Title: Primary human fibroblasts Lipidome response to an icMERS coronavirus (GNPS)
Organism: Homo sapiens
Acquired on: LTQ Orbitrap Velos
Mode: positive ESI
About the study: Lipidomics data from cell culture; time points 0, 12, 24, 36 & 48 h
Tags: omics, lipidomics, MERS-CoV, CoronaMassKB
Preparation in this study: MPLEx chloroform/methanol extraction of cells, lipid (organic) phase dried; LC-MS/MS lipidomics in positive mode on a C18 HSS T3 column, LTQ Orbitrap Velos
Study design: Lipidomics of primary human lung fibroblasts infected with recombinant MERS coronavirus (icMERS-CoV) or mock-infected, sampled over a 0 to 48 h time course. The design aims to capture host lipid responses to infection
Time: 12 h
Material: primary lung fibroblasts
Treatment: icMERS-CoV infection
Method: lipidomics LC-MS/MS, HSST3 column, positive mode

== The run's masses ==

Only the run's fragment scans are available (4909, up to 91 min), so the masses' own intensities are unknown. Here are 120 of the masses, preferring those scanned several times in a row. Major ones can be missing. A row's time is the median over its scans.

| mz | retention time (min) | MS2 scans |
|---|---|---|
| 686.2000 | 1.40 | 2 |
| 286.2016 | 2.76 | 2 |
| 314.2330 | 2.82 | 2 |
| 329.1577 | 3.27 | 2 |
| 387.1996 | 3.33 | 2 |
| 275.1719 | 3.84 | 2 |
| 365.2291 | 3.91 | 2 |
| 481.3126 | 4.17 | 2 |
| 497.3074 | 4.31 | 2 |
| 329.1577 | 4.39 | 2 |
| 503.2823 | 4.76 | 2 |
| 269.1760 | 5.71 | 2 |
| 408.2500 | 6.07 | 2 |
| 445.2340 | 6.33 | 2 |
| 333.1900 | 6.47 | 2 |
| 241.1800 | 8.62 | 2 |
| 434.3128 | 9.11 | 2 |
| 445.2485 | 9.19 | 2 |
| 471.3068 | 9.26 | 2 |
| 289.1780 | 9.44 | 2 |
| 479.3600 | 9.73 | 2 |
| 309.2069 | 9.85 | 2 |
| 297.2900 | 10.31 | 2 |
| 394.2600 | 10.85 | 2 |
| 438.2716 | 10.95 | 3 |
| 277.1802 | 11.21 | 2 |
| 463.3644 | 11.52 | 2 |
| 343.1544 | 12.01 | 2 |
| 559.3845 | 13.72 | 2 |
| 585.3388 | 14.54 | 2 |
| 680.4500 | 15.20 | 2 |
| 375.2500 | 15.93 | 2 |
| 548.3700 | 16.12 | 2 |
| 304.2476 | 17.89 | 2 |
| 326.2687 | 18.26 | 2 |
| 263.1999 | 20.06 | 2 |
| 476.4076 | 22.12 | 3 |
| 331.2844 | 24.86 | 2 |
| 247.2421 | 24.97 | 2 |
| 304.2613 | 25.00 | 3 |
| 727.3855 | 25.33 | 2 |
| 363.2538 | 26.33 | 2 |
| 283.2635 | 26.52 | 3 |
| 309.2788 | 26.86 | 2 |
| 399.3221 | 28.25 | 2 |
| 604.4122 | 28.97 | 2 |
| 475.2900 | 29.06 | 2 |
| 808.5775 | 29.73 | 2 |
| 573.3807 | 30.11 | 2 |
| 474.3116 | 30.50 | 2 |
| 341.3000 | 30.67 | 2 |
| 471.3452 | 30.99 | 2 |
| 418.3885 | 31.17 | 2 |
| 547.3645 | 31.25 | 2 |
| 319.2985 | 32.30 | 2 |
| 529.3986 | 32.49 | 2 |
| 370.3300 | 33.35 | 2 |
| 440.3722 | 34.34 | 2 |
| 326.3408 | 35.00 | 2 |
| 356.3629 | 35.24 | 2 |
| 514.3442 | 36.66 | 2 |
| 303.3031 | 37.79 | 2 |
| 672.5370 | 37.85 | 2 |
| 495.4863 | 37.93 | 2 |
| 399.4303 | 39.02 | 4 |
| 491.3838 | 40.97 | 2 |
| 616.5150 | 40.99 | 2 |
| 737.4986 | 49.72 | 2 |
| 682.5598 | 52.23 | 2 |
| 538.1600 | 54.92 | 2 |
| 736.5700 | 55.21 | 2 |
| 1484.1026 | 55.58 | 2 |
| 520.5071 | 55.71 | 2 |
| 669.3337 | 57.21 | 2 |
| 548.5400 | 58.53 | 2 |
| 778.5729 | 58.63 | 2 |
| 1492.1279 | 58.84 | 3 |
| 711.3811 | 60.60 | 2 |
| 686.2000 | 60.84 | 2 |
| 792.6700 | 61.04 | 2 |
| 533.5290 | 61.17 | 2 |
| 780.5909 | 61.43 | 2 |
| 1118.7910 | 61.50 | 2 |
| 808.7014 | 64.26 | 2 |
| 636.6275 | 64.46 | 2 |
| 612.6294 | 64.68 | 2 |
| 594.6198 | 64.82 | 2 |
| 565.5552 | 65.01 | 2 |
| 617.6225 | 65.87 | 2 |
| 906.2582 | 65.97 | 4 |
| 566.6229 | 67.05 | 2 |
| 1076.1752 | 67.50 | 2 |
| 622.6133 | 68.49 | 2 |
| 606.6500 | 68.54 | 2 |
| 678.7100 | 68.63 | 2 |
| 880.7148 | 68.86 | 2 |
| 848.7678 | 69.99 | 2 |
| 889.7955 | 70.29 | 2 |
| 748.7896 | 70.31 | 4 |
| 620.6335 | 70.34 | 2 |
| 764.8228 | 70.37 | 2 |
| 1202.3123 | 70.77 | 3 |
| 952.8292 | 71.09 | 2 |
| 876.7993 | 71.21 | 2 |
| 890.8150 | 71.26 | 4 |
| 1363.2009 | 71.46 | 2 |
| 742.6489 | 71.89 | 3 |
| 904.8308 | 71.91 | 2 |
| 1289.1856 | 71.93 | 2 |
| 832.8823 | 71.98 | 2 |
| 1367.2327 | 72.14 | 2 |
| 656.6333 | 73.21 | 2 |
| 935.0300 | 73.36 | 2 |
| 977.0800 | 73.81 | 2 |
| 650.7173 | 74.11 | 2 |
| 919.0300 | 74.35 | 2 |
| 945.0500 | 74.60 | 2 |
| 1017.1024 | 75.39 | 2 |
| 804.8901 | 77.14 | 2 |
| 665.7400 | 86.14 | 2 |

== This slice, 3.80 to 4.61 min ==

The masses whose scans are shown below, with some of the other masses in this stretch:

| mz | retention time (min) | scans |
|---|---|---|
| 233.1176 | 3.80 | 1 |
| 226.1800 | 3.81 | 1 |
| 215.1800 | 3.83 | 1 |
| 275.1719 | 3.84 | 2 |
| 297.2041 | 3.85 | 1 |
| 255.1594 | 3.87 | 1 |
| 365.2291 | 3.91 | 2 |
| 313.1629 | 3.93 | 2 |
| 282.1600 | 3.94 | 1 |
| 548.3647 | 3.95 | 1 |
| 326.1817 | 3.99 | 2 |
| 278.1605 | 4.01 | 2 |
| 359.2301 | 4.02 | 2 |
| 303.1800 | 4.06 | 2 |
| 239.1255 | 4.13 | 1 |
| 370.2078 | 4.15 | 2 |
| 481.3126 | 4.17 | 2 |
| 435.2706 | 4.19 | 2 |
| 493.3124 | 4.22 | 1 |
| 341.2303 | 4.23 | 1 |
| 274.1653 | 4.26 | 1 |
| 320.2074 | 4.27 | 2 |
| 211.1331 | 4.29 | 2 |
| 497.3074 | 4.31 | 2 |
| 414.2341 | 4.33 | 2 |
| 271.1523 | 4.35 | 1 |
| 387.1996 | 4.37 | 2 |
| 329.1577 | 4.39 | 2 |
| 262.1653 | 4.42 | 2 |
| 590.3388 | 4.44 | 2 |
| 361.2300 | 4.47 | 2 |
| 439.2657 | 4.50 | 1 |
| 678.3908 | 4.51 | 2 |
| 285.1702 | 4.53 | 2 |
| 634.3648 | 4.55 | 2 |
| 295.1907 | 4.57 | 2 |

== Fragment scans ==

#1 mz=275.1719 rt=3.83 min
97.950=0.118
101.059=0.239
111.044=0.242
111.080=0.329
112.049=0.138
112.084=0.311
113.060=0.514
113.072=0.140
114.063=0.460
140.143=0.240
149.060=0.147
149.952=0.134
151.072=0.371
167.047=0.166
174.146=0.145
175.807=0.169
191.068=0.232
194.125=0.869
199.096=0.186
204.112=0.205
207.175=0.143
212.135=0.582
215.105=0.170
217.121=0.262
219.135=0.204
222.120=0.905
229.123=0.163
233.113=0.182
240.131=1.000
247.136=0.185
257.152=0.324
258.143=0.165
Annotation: Fragments with one fitting formula: 140.143 C9H18N+, 113.072 C5H9N2O+. No formula scored well. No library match.

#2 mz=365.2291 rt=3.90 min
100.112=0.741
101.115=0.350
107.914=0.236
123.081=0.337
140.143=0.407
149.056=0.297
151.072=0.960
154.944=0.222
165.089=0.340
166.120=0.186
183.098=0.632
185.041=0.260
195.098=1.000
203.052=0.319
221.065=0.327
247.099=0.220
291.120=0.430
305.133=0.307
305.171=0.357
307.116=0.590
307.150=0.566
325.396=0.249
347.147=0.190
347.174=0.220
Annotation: Fragments with one fitting formula: 140.143 C9H18N+, 100.112 C6H14N+. No formula scored well. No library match.

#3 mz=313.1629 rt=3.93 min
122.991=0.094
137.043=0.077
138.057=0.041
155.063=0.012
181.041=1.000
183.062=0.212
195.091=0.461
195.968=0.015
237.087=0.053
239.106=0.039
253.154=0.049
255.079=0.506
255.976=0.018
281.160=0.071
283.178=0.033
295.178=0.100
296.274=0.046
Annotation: Ion formula probably C14H26NaO6+. A better scan would help confirm this. Much of the strong signal is not assigned to this ion.

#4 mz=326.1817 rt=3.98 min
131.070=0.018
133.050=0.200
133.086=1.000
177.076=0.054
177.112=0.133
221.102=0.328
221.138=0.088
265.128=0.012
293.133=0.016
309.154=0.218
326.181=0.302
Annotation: Tentatively 1,3,6,9,12,15,18-heptaoxacycloicosan-2-one, O=C1OCCOCCOCCOCCOCCOCCO1 (C13H24O8, [M+NH4]+). (p = 0.70).
Fragment ions: 133.050 C5H9O4+; 133.086 C6H13O3+; 177.076 C7H13O5+; 177.112 C8H17O4+; 221.102 C9H17O6+; 221.138 C10H21O5+; 309.154 C13H25O8+ loss of NH3; 326.181 C13H28NO8+ (precursor)
Chance of each structure for C13H24O8 [M+NH4]+: 1,3,6,9,12,15,18-heptaoxacycloicosan-2-one, O=C1OCCOCCOCCOCCOCCOCCO1 (70%); 1,4,7,10,13,16-hexaoxacyclooctadecane-2-carboxylic acid, O=C(O)C1COCCOCCOCCOCCOCCO1 (5%); none of these (25%)

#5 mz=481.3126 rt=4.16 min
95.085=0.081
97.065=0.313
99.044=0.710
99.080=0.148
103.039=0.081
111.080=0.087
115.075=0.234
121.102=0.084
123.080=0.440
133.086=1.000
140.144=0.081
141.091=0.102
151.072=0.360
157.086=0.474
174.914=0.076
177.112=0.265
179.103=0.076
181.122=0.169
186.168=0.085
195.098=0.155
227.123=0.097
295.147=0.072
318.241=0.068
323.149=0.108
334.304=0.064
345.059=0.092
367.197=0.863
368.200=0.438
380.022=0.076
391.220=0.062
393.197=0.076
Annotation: Fragments with one fitting formula: 140.144 C9H18N+, 121.102 C9H13+, 103.039 C4H7O3+. No formula scored well. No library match.

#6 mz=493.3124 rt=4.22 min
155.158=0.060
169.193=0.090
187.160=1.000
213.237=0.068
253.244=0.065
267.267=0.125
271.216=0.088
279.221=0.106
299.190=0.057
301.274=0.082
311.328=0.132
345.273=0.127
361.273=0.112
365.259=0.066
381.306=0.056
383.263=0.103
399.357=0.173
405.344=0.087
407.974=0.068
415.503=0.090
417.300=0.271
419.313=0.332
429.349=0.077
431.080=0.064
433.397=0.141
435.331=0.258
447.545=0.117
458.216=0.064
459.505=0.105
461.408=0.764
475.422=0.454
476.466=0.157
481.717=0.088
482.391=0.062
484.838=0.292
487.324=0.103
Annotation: Losses from the precursor: C2H2O3 to 419.313, C5H8O4 to 361.273. No formula scored well. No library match.

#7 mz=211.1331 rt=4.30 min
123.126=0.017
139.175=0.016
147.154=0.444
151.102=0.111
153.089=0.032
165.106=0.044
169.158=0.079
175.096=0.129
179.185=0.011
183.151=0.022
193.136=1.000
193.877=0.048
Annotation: Composition C12H19O3+; not identified further. A better scan would help confirm this. Much of the strong signal is not assigned to this ion.

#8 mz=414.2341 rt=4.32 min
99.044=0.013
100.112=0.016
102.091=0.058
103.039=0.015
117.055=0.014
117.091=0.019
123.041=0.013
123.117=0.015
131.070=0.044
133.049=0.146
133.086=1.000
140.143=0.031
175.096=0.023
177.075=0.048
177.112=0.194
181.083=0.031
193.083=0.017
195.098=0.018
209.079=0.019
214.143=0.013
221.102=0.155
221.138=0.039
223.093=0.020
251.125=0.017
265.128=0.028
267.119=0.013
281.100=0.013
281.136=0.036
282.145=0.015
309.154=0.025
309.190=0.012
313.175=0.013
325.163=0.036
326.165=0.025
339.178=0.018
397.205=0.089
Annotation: Ranked ion formulas (unconfirmed): C17H36NO10+, score 0.52. Under C17H36NO10+: fragments: 397.205 C17H33O10+, 221.102 C9H17O6+, 177.112 C8H17O4+, 177.075 C7H13O5+, 133.086 C6H13O3+, 133.049 C5H9O4+, 131.070 C6H11O3+. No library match.

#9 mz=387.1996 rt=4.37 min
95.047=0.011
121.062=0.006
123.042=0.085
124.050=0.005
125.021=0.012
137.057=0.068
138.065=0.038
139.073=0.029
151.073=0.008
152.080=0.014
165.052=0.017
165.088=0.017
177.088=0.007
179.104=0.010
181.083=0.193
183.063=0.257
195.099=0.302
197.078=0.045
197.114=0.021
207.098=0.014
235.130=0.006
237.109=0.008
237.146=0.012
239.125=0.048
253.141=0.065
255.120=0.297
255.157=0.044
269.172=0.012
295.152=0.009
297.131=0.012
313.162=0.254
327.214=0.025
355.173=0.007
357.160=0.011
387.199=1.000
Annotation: C17H32NaO8+; most likely C17H32O8 as [M+Na]+. No structure assigned. (p = 0.86).
Fragment ions: 123.042 C5H8NaO2+; 137.057 C6H10NaO2+; 139.073 C6H12NaO2+; 165.052 C7H10NaO3+; 165.088 C8H14NaO2+; 181.083 C8H14NaO3+; 183.063 C7H12NaO4+; 195.099 C9H16NaO3+; 197.078 C8H14NaO4+; 197.114 C9H18NaO3+; 207.098 C10H16NaO3+; 237.146 C12H22NaO3+; 239.125 C11H20NaO4+; 253.141 C12H22NaO4+; 255.120 C11H20NaO5+; 255.157 C12H24NaO4+; 387.199 C17H32NaO8+ (precursor)

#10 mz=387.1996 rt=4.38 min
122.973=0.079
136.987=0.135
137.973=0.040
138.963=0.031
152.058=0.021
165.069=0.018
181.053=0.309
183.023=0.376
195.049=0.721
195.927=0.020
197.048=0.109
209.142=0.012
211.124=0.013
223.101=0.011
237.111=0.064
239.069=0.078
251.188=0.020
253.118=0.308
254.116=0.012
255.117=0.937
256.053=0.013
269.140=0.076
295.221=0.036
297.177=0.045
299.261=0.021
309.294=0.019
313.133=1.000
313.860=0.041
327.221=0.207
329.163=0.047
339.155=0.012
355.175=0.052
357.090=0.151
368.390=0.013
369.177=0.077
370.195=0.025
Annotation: Ion formula probably C17H32NaO8+. A better scan would help confirm this. Much of the strong signal is not assigned to this ion.

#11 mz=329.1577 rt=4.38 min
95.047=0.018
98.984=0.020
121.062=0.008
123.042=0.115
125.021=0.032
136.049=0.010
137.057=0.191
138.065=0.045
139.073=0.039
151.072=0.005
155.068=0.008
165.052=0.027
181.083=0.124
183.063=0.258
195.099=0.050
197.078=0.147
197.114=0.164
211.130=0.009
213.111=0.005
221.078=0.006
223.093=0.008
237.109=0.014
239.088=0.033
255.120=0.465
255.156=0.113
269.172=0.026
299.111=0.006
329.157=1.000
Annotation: Losses from the precursor: C2H2O3 to 255.156, C5H8O4 to 197.114. Ranked ion formulas (unconfirmed): C14H26NaO7+, score 0.09. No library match.

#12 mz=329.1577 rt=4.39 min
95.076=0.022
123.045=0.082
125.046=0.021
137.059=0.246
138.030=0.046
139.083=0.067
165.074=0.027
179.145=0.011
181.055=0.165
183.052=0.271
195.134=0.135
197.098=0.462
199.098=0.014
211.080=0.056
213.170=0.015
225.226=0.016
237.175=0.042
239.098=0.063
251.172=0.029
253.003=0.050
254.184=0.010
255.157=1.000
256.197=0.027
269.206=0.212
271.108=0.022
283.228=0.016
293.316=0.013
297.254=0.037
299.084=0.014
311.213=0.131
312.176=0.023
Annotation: Losses from the precursor: C2H2O3 to 255.157. Fragments with one fitting formula: 123.045 C7H7O2+. No formula scored well. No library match.

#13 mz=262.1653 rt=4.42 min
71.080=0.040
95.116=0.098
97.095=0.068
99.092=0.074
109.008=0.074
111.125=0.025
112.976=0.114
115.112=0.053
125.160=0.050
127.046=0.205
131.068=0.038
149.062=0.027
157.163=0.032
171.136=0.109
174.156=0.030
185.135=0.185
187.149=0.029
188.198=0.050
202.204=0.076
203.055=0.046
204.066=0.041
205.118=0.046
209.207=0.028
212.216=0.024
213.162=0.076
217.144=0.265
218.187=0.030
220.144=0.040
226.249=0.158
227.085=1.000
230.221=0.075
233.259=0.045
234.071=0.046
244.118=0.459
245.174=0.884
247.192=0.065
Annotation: Losses from the precursor: CH3NO to 217.144. Fragments with one fitting formula: 99.092 C5H11N2+. No formula scored well. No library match.

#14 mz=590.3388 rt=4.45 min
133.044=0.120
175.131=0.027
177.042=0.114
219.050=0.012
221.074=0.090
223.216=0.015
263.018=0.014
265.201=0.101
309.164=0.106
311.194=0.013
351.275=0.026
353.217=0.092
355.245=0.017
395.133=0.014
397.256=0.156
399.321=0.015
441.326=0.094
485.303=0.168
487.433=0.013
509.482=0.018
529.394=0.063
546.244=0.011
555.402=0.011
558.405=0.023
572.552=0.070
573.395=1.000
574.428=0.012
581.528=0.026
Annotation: Composition C25H52NO14+; not identified further. A better scan would help confirm this. Much of the strong signal is not assigned to this ion.

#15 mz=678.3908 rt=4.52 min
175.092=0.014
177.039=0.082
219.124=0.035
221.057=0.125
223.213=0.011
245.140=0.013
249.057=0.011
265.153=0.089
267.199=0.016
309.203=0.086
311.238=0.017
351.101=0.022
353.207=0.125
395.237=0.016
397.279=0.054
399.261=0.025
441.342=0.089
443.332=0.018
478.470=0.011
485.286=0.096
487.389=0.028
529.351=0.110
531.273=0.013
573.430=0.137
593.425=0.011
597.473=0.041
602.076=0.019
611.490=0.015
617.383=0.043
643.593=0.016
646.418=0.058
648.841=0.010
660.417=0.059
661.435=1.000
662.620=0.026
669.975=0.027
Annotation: Composition C29H60NO16+; not identified further. A better scan would help confirm this. Much of the strong signal is not assigned to this ion.

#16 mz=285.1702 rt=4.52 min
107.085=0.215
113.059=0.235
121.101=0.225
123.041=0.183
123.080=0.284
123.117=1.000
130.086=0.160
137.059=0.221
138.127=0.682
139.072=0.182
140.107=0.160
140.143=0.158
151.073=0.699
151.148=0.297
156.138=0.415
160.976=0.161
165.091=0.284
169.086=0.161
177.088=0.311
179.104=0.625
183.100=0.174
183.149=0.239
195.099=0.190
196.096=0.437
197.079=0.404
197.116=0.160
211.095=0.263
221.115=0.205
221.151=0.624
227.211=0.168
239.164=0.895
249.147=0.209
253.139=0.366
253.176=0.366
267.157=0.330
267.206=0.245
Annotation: Ion formula probably C15H25O5+. A better scan would help confirm this.

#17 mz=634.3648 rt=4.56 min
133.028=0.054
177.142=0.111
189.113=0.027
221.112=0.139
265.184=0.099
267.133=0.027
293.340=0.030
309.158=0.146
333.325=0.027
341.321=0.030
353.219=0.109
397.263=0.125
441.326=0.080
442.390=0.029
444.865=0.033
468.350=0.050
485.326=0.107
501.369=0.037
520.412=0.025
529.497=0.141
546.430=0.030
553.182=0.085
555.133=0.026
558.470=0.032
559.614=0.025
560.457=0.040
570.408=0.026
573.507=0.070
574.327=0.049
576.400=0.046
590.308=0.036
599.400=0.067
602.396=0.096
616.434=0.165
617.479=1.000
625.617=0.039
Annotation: Composition C27H56NO15+; not identified further. A better scan would help confirm this. Much of the strong signal is not assigned to this ion.

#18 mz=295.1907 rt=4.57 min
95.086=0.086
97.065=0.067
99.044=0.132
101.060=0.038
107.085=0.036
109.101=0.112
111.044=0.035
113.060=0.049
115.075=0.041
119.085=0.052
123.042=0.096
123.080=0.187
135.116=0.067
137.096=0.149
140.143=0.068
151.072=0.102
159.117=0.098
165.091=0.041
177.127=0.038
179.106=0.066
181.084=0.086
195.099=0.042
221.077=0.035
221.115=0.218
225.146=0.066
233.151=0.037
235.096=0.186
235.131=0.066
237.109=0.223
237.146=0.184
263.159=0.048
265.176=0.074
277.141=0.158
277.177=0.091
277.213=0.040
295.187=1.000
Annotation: Ion formula probably C17H27O4+. A better scan would help confirm this.

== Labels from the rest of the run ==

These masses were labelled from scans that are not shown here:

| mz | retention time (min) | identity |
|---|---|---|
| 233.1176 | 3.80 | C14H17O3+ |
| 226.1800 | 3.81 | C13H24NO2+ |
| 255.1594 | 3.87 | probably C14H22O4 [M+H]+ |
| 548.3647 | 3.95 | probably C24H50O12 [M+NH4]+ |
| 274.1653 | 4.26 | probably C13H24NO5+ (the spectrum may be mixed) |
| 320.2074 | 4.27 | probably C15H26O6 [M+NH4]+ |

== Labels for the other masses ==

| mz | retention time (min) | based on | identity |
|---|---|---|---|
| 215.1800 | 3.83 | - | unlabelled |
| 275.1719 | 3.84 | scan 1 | unlabelled |
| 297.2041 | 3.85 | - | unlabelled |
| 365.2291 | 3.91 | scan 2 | unlabelled |
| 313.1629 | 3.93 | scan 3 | tentatively C14H26NaO6+ (the spectrum may be mixed) |
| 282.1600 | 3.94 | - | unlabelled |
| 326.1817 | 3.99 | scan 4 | tentatively 1,3,6,9,12,15,18-heptaoxacycloicosan-2-one, C13H24O8 [M+NH4]+, usually a lab contaminant |
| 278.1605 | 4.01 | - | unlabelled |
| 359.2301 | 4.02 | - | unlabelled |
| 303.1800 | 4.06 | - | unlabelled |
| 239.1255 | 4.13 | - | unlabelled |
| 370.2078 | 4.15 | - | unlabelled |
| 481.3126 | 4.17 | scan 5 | unlabelled |
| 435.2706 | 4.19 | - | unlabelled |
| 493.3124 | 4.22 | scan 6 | unlabelled |
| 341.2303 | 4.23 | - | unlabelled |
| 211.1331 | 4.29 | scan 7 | probably C12H19O3+ (the spectrum may be mixed) |
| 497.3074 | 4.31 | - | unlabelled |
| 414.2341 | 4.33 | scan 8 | unlabelled |
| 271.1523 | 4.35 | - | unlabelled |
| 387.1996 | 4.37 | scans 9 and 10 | probably C17H32O8 [M+Na]+ |
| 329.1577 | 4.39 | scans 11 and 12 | unlabelled |
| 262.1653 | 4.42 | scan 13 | unlabelled |
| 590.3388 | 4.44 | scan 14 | probably C25H52NO14+ (the spectrum may be mixed) |
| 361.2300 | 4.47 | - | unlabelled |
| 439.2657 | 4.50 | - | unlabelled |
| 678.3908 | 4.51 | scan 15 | probably C29H60NO16+ (the spectrum may be mixed) |
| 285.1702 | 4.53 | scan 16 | tentatively C15H25O5+ |
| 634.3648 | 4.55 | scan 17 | probably C27H56NO15+ (the spectrum may be mixed) |
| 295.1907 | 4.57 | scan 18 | tentatively C17H27O4+ |